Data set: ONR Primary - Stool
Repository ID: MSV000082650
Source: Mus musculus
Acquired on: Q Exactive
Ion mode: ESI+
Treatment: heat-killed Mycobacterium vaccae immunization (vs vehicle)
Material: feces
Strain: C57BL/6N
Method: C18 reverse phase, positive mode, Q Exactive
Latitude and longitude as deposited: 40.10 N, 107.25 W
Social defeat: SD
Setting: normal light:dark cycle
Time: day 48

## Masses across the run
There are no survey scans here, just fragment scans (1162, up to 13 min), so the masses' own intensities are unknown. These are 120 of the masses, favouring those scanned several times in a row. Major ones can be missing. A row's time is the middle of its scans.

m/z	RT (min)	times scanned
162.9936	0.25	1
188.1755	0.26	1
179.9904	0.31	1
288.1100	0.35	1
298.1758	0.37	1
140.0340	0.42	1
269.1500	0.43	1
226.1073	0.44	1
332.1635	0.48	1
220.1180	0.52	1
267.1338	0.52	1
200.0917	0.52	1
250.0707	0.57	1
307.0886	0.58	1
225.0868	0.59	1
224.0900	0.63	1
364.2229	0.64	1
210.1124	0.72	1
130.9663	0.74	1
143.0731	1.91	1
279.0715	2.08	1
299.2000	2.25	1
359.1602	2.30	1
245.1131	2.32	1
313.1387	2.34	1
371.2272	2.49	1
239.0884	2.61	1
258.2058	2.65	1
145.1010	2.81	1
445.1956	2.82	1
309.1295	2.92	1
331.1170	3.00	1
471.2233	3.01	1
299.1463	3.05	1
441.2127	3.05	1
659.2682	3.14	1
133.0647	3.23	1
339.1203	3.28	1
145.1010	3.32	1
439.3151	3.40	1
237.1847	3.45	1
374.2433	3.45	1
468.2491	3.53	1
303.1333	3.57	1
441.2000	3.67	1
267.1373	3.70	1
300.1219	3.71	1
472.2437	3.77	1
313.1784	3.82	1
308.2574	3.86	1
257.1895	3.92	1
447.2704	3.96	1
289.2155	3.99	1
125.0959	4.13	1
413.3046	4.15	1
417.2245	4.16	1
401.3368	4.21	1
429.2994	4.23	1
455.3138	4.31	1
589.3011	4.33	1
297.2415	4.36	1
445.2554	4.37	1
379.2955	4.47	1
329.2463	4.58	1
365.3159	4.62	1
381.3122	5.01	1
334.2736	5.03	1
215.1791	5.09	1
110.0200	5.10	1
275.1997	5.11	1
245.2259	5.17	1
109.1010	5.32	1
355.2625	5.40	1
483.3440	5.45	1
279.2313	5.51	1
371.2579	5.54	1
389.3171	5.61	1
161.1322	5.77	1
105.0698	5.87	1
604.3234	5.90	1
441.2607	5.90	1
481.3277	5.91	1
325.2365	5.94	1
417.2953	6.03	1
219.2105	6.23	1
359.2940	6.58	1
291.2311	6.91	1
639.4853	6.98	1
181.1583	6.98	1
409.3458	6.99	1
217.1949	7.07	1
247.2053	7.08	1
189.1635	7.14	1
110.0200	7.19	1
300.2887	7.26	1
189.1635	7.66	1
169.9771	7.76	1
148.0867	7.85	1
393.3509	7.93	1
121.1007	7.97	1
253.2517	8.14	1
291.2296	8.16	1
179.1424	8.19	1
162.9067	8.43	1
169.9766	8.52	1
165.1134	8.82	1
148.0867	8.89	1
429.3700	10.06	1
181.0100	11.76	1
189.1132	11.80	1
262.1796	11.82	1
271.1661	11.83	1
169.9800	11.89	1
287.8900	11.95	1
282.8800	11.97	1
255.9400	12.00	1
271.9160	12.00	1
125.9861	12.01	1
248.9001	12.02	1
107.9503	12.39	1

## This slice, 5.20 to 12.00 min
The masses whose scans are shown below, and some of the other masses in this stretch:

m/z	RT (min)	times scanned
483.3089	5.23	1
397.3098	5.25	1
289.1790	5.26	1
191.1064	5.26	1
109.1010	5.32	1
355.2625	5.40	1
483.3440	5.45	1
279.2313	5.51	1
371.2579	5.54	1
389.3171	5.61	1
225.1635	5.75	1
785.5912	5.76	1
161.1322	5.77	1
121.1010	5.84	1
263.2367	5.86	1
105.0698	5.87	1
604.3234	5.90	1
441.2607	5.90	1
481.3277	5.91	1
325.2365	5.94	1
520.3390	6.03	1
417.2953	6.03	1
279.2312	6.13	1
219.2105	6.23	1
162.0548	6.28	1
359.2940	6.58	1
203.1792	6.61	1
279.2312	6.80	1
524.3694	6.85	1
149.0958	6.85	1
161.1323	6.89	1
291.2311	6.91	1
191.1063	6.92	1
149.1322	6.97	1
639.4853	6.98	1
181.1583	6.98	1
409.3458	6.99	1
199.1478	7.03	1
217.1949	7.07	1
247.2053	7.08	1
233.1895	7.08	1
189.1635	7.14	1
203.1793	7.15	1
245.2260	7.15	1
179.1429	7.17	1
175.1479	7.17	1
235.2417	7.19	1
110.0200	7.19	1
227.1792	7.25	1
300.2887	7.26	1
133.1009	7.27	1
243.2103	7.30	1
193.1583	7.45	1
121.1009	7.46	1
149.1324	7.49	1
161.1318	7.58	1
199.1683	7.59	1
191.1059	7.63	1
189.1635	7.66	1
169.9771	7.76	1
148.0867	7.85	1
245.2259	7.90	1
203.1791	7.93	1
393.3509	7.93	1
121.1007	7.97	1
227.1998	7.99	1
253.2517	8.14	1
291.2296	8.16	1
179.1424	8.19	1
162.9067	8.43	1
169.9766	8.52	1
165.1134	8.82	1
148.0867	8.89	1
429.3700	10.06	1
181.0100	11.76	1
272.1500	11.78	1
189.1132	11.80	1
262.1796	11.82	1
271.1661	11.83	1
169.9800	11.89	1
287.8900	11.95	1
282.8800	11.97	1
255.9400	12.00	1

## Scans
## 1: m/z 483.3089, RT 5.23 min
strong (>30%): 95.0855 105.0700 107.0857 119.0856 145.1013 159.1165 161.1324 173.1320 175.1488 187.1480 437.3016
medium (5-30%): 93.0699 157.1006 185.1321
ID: Tentative composition C30H43O5+. The call may need more than this one scan.
Assigned peaks: 93.0699 C7H9+ | 95.0855 C7H11+ | 105.0700 C8H9+ | 107.0857 C8H11+ | 119.0856 C9H11+ | 145.1013 C11H13+ | 157.1006 C12H13+ | 159.1165 C12H15+ | 161.1324 C12H17+ | 173.1320 C13H17+ | 175.1488 C13H19+ | 185.1321 C14H17+ | 187.1480 C14H19+

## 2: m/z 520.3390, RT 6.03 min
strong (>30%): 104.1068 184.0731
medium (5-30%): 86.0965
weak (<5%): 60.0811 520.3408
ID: Tentatively the lipid LPC 18:2 (C26H50NO7P, [M+H]+).
Assigned peaks: 60.0811 C3H10N+ | 86.0965 C5H12N+ | 104.1068 C5H14NO+ | 184.0731 C5H15NO4P+ | 520.3408 C26H51NO7P+ precursor

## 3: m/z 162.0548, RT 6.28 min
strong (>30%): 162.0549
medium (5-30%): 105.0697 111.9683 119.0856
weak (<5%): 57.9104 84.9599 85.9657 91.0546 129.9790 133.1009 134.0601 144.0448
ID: Likely formula C9H7NO2 ([M+H]+, ion C9H8NO2+).

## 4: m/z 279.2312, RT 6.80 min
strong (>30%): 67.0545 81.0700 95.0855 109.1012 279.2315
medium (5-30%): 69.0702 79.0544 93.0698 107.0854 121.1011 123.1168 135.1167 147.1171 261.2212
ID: Ion formula C18H31O2+; adduct and structure open.
Assigned peaks: 67.0545 C5H7+ | 69.0702 C5H9+ | 79.0544 C6H7+ | 81.0700 C6H9+ loss of C12H22O2 | 93.0698 C7H9+ loss of C11H22O2 | 95.0855 C7H11+ loss of C11H20O2 | 107.0854 C8H11+ loss of C10H20O2 | 109.1012 C8H13+ loss of C10H18O2 | 121.1011 C9H13+ loss of C9H18O2 | 123.1168 C9H15+ loss of C9H16O2 | 135.1167 C10H15+ loss of C8H16O2 | 147.1171 C11H15+ loss of C7H16O2 | 261.2212 C18H29O+ loss of H2O | 279.2315 C18H31O2+ precursor

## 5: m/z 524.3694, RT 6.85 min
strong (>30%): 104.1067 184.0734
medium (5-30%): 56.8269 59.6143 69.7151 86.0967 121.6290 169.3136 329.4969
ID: Ion formula C26H55NO7P+; adduct and structure open.
Assigned peaks: 86.0967 C5H12N+ | 104.1067 C5H14NO+ | 184.0734 C5H15NO4P+

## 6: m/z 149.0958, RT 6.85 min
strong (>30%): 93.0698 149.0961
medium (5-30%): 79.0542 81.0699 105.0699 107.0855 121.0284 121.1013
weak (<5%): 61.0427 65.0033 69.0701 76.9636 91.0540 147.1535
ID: Ion formula C10H13O+; adduct and structure open.
Ranked candidates for C10H12O [M+H]+: Mesitaldehyde, Cc1cc(C)c(C=O)c(C)c1 (0.06) | Cuminaldehyde, CC(C)c1ccc(C=O)cc1 (0.03) | 2,4,5-trimethylbenzaldehyde, Cc1cc(C)c(C=O)cc1C (0.03) | none of these (0.88)
Assigned peaks: 69.0701 C5H9+ loss of C5H4O | 79.0542 C6H7+ loss of C4H6O | 81.0699 C6H9+ loss of C4H4O | 91.0540 C7H7+ loss of C3H6O | 93.0698 C7H9+ loss of C3H4O | 105.0699 C8H9+ loss of C2H4O | 107.0855 C8H11+ loss of C2H2O | 121.1013 C9H13+ loss of CO | 149.0961 C10H13O+ precursor

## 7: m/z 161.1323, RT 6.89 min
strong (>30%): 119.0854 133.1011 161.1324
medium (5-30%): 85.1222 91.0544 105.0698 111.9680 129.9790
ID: Ion formula C12H17+; adduct and structure open.
Ranked candidates for C12H18O [M+H-H2O]+: CC1(C)C2CC=C(C3(O)CC3)C1C2 (0.13) | 2-ethenyl-6-ethylidenebicyclo[2.2.2]octan-2-ol, C=CC1(O)CC2CCC1C(=CC)C2 (0.08) | none of these (0.79)
Assigned peaks: 91.0544 C7H7+ loss of C5H10 | 105.0698 C8H9+ loss of C4H8 | 119.0854 C9H11+ loss of C3H6 | 133.1011 C10H13+ loss of C2H4 | 161.1324 C12H17+ precursor

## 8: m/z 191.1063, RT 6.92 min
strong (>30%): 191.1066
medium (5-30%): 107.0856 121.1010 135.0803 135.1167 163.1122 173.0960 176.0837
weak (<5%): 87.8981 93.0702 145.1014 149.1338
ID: Ion formula C12H15O2+; adduct and structure open.
Assigned peaks: 93.0702 C7H9+ loss of C5H6O2 | 107.0856 C8H11+ loss of C4H4O2 | 121.1010 C9H13+ loss of C3H2O2 | 135.0803 C9H11O+ loss of C3H4O | 135.1167 C10H15+ loss of C2O2 | 145.1014 C11H13+ loss of CH2O2 | 163.1122 C11H15O+ loss of CO | 173.0960 C12H13O+ loss of H2O | 176.0837 C11H12O2+• | 191.1066 C12H15O2+ precursor

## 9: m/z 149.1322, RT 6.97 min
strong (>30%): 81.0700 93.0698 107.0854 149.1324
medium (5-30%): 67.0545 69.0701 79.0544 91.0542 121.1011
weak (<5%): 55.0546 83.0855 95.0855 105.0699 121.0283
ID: Ion formula C11H17+; adduct and structure open.
Assigned peaks: 55.0546 C4H7+ loss of C7H10 | 67.0545 C5H7+ loss of C6H10 | 69.0701 C5H9+ loss of C6H8 | 79.0544 C6H7+ loss of C5H10 | 81.0700 C6H9+ loss of C5H8 | 91.0542 C7H7+ loss of C4H10 | 93.0698 C7H9+ loss of C4H8 | 95.0855 C7H11+ loss of C4H6 | 105.0699 C8H9+ loss of C3H8 | 107.0854 C8H11+ loss of C3H6 | 121.1011 C9H13+ loss of C2H4 | 149.1324 C11H17+ precursor

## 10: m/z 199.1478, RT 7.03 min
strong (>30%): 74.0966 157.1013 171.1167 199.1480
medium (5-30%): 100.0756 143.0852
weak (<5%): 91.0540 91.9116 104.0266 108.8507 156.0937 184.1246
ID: Ion formula C15H19+; adduct and structure open.
Assigned peaks: 91.0540 C7H7+ loss of C8H12 | 143.0852 C11H11+ loss of C4H8 | 156.0937 C12H12+• | 157.1013 C12H13+ loss of C3H6 | 171.1167 C13H15+ loss of C2H4 | 199.1480 C15H19+ precursor

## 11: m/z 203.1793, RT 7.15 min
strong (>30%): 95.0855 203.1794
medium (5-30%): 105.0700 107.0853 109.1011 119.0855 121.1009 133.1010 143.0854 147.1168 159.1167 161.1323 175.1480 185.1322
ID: Ion formula C15H23+; adduct and structure open.
Assigned peaks: 95.0855 C7H11+ loss of C8H12 | 105.0700 C8H9+ loss of C7H14 | 107.0853 C8H11+ loss of C7H12 | 109.1011 C8H13+ loss of C7H10 | 119.0855 C9H11+ loss of C6H12 | 121.1009 C9H13+ loss of C6H10 | 133.1010 C10H13+ loss of C5H10 | 147.1168 C11H15+ loss of C4H8 | 159.1167 C12H15+ loss of C3H8 | 161.1323 C12H17+ loss of C3H6 | 175.1480 C13H19+ loss of C2H4 | 203.1794 C15H23+ precursor

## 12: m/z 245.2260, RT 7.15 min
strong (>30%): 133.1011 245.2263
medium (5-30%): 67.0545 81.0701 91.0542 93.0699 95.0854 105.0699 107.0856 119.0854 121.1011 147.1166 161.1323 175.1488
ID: Ion formula C18H29+; adduct and structure open.
Assigned peaks: 67.0545 C5H7+ loss of C13H22 | 81.0701 C6H9+ loss of C12H20 | 91.0542 C7H7+ loss of C11H22 | 93.0699 C7H9+ loss of C11H20 | 95.0854 C7H11+ loss of C11H18 | 105.0699 C8H9+ loss of C10H20 | 107.0856 C8H11+ loss of C10H18 | 119.0854 C9H11+ loss of C9H18 | 121.1011 C9H13+ loss of C9H16 | 133.1011 C10H13+ loss of C8H16 | 147.1166 C11H15+ loss of C7H14 | 161.1323 C12H17+ loss of C6H12 | 175.1488 C13H19+ loss of C5H10 | 245.2263 C18H29+ precursor

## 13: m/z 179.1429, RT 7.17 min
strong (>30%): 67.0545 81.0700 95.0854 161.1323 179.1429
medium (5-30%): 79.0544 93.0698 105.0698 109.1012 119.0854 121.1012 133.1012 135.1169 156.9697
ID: Ion formula C12H19O+; adduct and structure open.
Assigned peaks: 67.0545 C5H7+ loss of C7H12O | 79.0544 C6H7+ loss of C6H12O | 81.0700 C6H9+ loss of C6H10O | 93.0698 C7H9+ loss of C5H10O | 95.0854 C7H11+ loss of C5H8O | 105.0698 C8H9+ loss of C4H10O | 109.1012 C8H13+ loss of C4H6O | 119.0854 C9H11+ loss of C3H8O | 121.1012 C9H13+ loss of C3H6O | 133.1012 C10H13+ loss of C2H6O | 135.1169 C10H15+ loss of C2H4O | 161.1323 C12H17+ loss of H2O | 179.1429 C12H19O+ precursor

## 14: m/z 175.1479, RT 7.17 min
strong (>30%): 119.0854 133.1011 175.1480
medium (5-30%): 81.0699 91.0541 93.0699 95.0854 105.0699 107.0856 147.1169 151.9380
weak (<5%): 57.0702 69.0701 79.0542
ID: Ion formula C13H19+; adduct and structure open.
Assigned peaks: 57.0702 C4H9+ loss of C9H10 | 69.0701 C5H9+ loss of C8H10 | 79.0542 C6H7+ loss of C7H12 | 81.0699 C6H9+ loss of C7H10 | 91.0541 C7H7+ loss of C6H12 | 93.0699 C7H9+ loss of C6H10 | 95.0854 C7H11+ loss of C6H8 | 105.0699 C8H9+ loss of C5H10 | 107.0856 C8H11+ loss of C5H8 | 119.0854 C9H11+ loss of C4H8 | 133.1011 C10H13+ loss of C3H6 | 147.1169 C11H15+ loss of C2H4 | 175.1480 C13H19+ precursor

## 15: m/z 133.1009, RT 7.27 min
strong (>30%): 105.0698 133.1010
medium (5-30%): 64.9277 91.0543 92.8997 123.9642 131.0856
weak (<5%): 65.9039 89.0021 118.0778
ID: Ion formula C10H13+; adduct and structure open.
Assigned peaks: 91.0543 C7H7+ loss of C3H6 | 105.0698 C8H9+ loss of C2H4 | 133.1010 C10H13+ precursor

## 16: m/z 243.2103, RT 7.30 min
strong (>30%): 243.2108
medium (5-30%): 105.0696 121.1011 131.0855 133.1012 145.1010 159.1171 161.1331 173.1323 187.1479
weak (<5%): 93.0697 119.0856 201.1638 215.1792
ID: Ion formula C18H27+; adduct and structure open.
Ranked candidates for C18H28O [M+H-H2O]+: CCC=CCC=CCC=CC=CC(O)CC=CCC (in silico) (0.04) | CCC=CCC=CC=CC(O)CC=CCC=CCC (in silico) (0.03) | CCC=CCC=CCC=CCC=CC=CC(O)CC (in silico) (0.03) | none of these (0.90)
Assigned peaks: 93.0697 C7H9+ loss of C11H18 | 105.0696 C8H9+ loss of C10H18 | 119.0856 C9H11+ loss of C9H16 | 121.1011 C9H13+ loss of C9H14 | 131.0855 C10H11+ loss of C8H16 | 133.1012 C10H13+ loss of C8H14 | 145.1010 C11H13+ loss of C7H14 | 159.1171 C12H15+ loss of C6H12 | 161.1331 C12H17+ loss of C6H10 | 173.1323 C13H17+ loss of C5H10 | 187.1479 C14H19+ loss of C4H8 | 201.1638 C15H21+ loss of C3H6 | 215.1792 C16H23+ loss of C2H4 | 243.2108 C18H27+ precursor

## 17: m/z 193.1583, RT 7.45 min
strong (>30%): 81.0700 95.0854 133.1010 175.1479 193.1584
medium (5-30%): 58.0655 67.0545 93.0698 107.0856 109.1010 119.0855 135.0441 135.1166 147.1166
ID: Ion formula C13H21O+; adduct and structure open.
Assigned peaks: 67.0545 C5H7+ loss of C8H14O | 81.0700 C6H9+ loss of C7H12O | 93.0698 C7H9+ loss of C6H12O | 95.0854 C7H11+ loss of C6H10O | 107.0856 C8H11+ loss of C5H10O | 109.1010 C8H13+ loss of C5H8O | 119.0855 C9H11+ loss of C4H10O | 133.1010 C10H13+ loss of C3H8O | 135.1166 C10H15+ loss of C3H6O | 147.1166 C11H15+ loss of C2H6O | 175.1479 C13H19+ loss of H2O | 193.1584 C13H21O+ precursor

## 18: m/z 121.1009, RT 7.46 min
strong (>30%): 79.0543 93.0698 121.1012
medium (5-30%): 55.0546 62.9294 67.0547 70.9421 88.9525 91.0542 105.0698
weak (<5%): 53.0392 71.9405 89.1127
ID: Ion formula C9H13+; adduct and structure open.
Assigned peaks: 53.0392 C4H5+ loss of C5H8 | 55.0546 C4H7+ loss of C5H6 | 67.0547 C5H7+ loss of C4H6 | 79.0543 C6H7+ loss of C3H6 | 91.0542 C7H7+ loss of C2H6 | 93.0698 C7H9+ loss of C2H4 | 105.0698 C8H9+ loss of CH4 | 121.1012 C9H13+ precursor

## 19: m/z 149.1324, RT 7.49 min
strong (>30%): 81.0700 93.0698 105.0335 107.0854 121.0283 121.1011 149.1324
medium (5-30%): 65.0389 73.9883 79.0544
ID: Ion formula C11H17+; adduct and structure open.
Assigned peaks: 65.0389 C5H5+ loss of C6H12 | 79.0544 C6H7+ loss of C5H10 | 81.0700 C6H9+ loss of C5H8 | 93.0698 C7H9+ loss of C4H8 | 107.0854 C8H11+ loss of C3H6 | 121.1011 C9H13+ loss of C2H4 | 149.1324 C11H17+ precursor

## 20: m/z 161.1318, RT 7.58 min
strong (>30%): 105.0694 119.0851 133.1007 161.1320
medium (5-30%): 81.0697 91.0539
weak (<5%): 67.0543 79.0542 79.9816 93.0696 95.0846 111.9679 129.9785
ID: Ion formula C12H17+; adduct and structure open.
Assigned peaks: 67.0543 C5H7+ loss of C7H10 | 79.0542 C6H7+ loss of C6H10 | 81.0697 C6H9+ loss of C6H8 | 91.0539 C7H7+ loss of C5H10 | 93.0696 C7H9+ loss of C5H8 | 105.0694 C8H9+ loss of C4H8 | 119.0851 C9H11+ loss of C3H6 | 133.1007 C10H13+ loss of C2H4 | 161.1320 C12H17+ precursor

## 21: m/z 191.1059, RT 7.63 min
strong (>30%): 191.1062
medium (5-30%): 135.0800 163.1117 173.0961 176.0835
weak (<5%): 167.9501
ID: Likely formula C12H14O2 ([M+H]+, ion C12H15O2+).
Ranked candidates for C12H14O2 [M+H]+: 6-methoxy-7-methyl-3,4-dihydro-2H-naphthalen-1-one, COc1cc2c(cc1C)C(=O)CCC2 (0.07) | 5-methoxy-8-methyl-3,4-dihydro-2H-naphthalen-1-one, COc1ccc(C)c2c1CCCC2=O (0.04) | 6-methoxy-5-methyl-3,4-dihydro-1H-naphthalen-2-one, COc1ccc2c(c1C)CCC(=O)C2 (0.04) | none of these (0.85)
Assigned peaks: 135.0800 C9H11O+ loss of C3H4O | 163.1117 C11H15O+ loss of CO | 173.0961 C12H13O+ loss of H2O | 176.0835 C11H12O2+• | 191.1062 C12H15O2+ precursor

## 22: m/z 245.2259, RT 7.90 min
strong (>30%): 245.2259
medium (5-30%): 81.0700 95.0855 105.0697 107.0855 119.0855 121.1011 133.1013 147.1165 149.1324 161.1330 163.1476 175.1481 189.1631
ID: Ion formula C18H29+; adduct and structure open. Possibly formed in the source.
Assigned peaks: 81.0700 C6H9+ loss of C12H20 | 95.0855 C7H11+ loss of C11H18 | 105.0697 C8H9+ loss of C10H20 | 107.0855 C8H11+ loss of C10H18 | 119.0855 C9H11+ loss of C9H18 | 121.1011 C9H13+ loss of C9H16 | 133.1013 C10H13+ loss of C8H16 | 147.1165 C11H15+ loss of C7H14 | 149.1324 C11H17+ loss of C7H12 | 161.1330 C12H17+ loss of C6H12 | 163.1476 C12H19+ loss of C6H10 | 175.1481 C13H19+ loss of C5H10 | 189.1631 C14H21+ loss of C4H8 | 245.2259 C18H29+ precursor

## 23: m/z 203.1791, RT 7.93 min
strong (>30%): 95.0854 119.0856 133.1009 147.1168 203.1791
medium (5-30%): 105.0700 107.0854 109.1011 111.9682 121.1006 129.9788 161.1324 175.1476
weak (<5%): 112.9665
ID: Ion formula C15H23+; adduct and structure open.
Assigned peaks: 95.0854 C7H11+ loss of C8H12 | 105.0700 C8H9+ loss of C7H14 | 107.0854 C8H11+ loss of C7H12 | 109.1011 C8H13+ loss of C7H10 | 119.0856 C9H11+ loss of C6H12 | 121.1006 C9H13+ loss of C6H10 | 133.1009 C10H13+ loss of C5H10 | 147.1168 C11H15+ loss of C4H8 | 161.1324 C12H17+ loss of C3H6 | 175.1476 C13H19+ loss of C2H4 | 203.1791 C15H23+ precursor

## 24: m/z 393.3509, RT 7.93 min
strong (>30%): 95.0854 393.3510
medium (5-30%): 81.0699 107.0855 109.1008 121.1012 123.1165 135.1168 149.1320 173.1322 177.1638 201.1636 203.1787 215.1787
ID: Ion formula C29H45+; adduct and structure open. This ion alone may not settle the call.
Assigned peaks: 81.0699 C6H9+ | 95.0854 C7H11+ | 107.0855 C8H11+ | 109.1008 C8H13+ | 121.1012 C9H13+ | 123.1165 C9H15+ | 135.1168 C10H15+ | 149.1320 C11H17+ | 173.1322 C13H17+ | 177.1638 C13H21+ | 201.1636 C15H21+ loss of C14H24 | 203.1787 C15H23+ loss of C14H22 | 215.1787 C16H23+ loss of C13H22 | 393.3510 C29H45+ precursor

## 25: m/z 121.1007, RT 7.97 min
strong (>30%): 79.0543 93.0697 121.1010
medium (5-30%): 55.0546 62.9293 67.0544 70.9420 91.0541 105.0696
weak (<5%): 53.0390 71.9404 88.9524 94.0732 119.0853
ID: Ion formula C9H13+; adduct and structure open.
Assigned peaks: 55.0546 C4H7+ loss of C5H6 | 67.0544 C5H7+ loss of C4H6 | 79.0543 C6H7+ loss of C3H6 | 91.0541 C7H7+ loss of C2H6 | 93.0697 C7H9+ loss of C2H4 | 105.0696 C8H9+ loss of CH4 | 121.1010 C9H13+ precursor

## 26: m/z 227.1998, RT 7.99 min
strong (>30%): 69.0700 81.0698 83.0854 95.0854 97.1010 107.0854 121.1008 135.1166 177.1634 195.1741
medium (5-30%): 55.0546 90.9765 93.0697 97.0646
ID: Ion formula C14H27O2+; adduct and structure open.
Assigned peaks: 55.0546 C4H7+ loss of C10H20O2 | 69.0700 C5H9+ loss of C9H18O2 | 81.0698 C6H9+ loss of C8H18O2 | 83.0854 C6H11+ loss of C8H16O2 | 93.0697 C7H9+ | 95.0854 C7H11+ loss of C7H16O2 | 97.0646 C6H9O+ loss of C8H18O | 97.1010 C7H13+ loss of C7H14O2 | 107.0854 C8H11+ | 121.1008 C9H13+ | 177.1634 C13H21+ | 195.1741 C13H23O+ loss of CH4O

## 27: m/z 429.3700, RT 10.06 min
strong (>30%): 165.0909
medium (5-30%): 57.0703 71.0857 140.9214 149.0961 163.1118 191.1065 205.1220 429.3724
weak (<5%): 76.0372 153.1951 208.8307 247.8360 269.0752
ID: Ion formula C29H49O2+; adduct and structure open.
Ranked candidates for C29H48O2 [M+H]+: Cc1c(C)c2c(c(C)c1O)CCC(C)(C=CCC(C)CCCC(C)CCCC(C)C)O2 (0.26) | none of these (0.74)
Assigned peaks: 57.0703 C4H9+ | 71.0857 C5H11+ | 149.0961 C10H13O+ | 163.1118 C11H15O+ | 165.0909 C10H13O2+ | 191.1065 C12H15O2+ | 205.1220 C13H17O2+ | 429.3724 C29H49O2+ precursor

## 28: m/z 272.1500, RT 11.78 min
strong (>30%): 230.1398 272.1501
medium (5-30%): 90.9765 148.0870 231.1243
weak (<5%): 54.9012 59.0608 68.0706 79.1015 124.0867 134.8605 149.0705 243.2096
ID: Ion formula C14H18N5O+; adduct and structure open. This ion alone may not settle the call.
Assigned peaks: 59.0608 C2H7N2+ | 124.0867 C6H10N3+ loss of C8H8N2O | 148.0870 C8H10N3+ loss of C6H8N2O | 149.0705 C8H9N2O+ loss of C6H9N3 | 230.1398 C12H16N5+ loss of C2H2O | 231.1243 C12H15N4O+ loss of C2H3N | 272.1501 C14H18N5O+ precursor

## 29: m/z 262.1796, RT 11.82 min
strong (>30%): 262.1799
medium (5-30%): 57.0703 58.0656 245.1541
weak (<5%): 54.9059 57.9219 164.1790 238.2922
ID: Ion formula C16H24NO2+; adduct and structure open.
Assigned peaks: 57.0703 C4H9+ | 58.0656 C3H8N+ | 245.1541 C16H21O2+ loss of NH3 | 262.1799 C16H24NO2+ precursor

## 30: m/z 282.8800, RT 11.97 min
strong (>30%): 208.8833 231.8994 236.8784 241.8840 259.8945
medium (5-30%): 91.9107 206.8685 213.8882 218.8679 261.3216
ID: Likely inorganic or metal-containing ion.

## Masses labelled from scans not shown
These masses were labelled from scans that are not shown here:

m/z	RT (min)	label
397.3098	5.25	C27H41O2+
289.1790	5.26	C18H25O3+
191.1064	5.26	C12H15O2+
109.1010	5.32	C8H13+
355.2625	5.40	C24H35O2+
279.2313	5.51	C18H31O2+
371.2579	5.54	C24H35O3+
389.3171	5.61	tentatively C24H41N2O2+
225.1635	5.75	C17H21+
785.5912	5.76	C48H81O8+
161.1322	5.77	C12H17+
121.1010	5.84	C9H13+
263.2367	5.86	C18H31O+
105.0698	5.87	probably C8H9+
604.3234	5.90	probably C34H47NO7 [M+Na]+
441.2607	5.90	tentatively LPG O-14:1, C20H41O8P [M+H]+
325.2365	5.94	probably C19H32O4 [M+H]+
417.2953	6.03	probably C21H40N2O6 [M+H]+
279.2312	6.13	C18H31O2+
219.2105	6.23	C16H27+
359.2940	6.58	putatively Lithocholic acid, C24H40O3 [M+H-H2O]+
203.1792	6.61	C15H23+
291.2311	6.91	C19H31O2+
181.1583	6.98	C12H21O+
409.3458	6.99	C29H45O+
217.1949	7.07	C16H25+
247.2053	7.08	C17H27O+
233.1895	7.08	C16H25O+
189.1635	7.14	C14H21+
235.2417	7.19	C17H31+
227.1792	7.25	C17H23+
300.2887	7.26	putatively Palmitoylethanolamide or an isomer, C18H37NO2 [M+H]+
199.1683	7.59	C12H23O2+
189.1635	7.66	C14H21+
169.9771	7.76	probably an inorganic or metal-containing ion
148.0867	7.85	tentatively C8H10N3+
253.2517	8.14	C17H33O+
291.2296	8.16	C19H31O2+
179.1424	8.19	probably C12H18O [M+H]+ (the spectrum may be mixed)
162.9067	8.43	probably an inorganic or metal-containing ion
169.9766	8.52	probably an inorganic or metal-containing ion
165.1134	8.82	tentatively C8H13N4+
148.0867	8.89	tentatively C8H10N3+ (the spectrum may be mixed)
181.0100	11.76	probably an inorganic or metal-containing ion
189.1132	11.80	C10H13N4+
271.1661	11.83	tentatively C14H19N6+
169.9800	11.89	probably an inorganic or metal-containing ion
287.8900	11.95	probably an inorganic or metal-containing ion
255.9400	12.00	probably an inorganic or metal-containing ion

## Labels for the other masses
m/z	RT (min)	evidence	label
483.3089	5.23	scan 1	tentatively C30H43O5+
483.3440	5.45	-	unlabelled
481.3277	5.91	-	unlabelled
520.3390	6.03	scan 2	tentatively LPC 18:2, C26H50NO7P [M+H]+
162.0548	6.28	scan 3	probably C9H7NO2 [M+H]+
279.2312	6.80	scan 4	C18H31O2+
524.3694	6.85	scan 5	C26H55NO7P+
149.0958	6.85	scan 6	C10H13O+
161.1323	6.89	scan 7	C12H17+
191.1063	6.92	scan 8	C12H15O2+
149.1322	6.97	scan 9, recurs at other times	C11H17+ (perhaps background, or a peak's tail)
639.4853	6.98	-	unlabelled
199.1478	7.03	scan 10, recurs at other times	C15H19+ (perhaps background, or a peak's tail)
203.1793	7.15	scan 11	C15H23+
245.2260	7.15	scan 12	C18H29+
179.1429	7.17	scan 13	C12H19O+
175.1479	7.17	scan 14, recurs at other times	C13H19+ (perhaps background, or a peak's tail)
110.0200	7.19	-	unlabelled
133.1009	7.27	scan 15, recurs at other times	C10H13+ (perhaps background, or a peak's tail)
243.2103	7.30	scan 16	C18H27+
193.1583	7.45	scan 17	C13H21O+
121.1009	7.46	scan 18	C9H13+
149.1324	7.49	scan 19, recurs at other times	C11H17+ (perhaps background, or a peak's tail)
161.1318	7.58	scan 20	C12H17+
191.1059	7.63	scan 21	probably C12H14O2 [M+H]+
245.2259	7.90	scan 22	C18H29+
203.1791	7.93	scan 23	C15H23+
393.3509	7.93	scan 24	probably C29H45+
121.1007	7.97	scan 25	C9H13+
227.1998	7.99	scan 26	C14H27O2+
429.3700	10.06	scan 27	C29H49O2+
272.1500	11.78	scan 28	probably C14H18N5O+
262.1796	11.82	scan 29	C16H24NO2+
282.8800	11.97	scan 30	probably an inorganic or metal-containing ion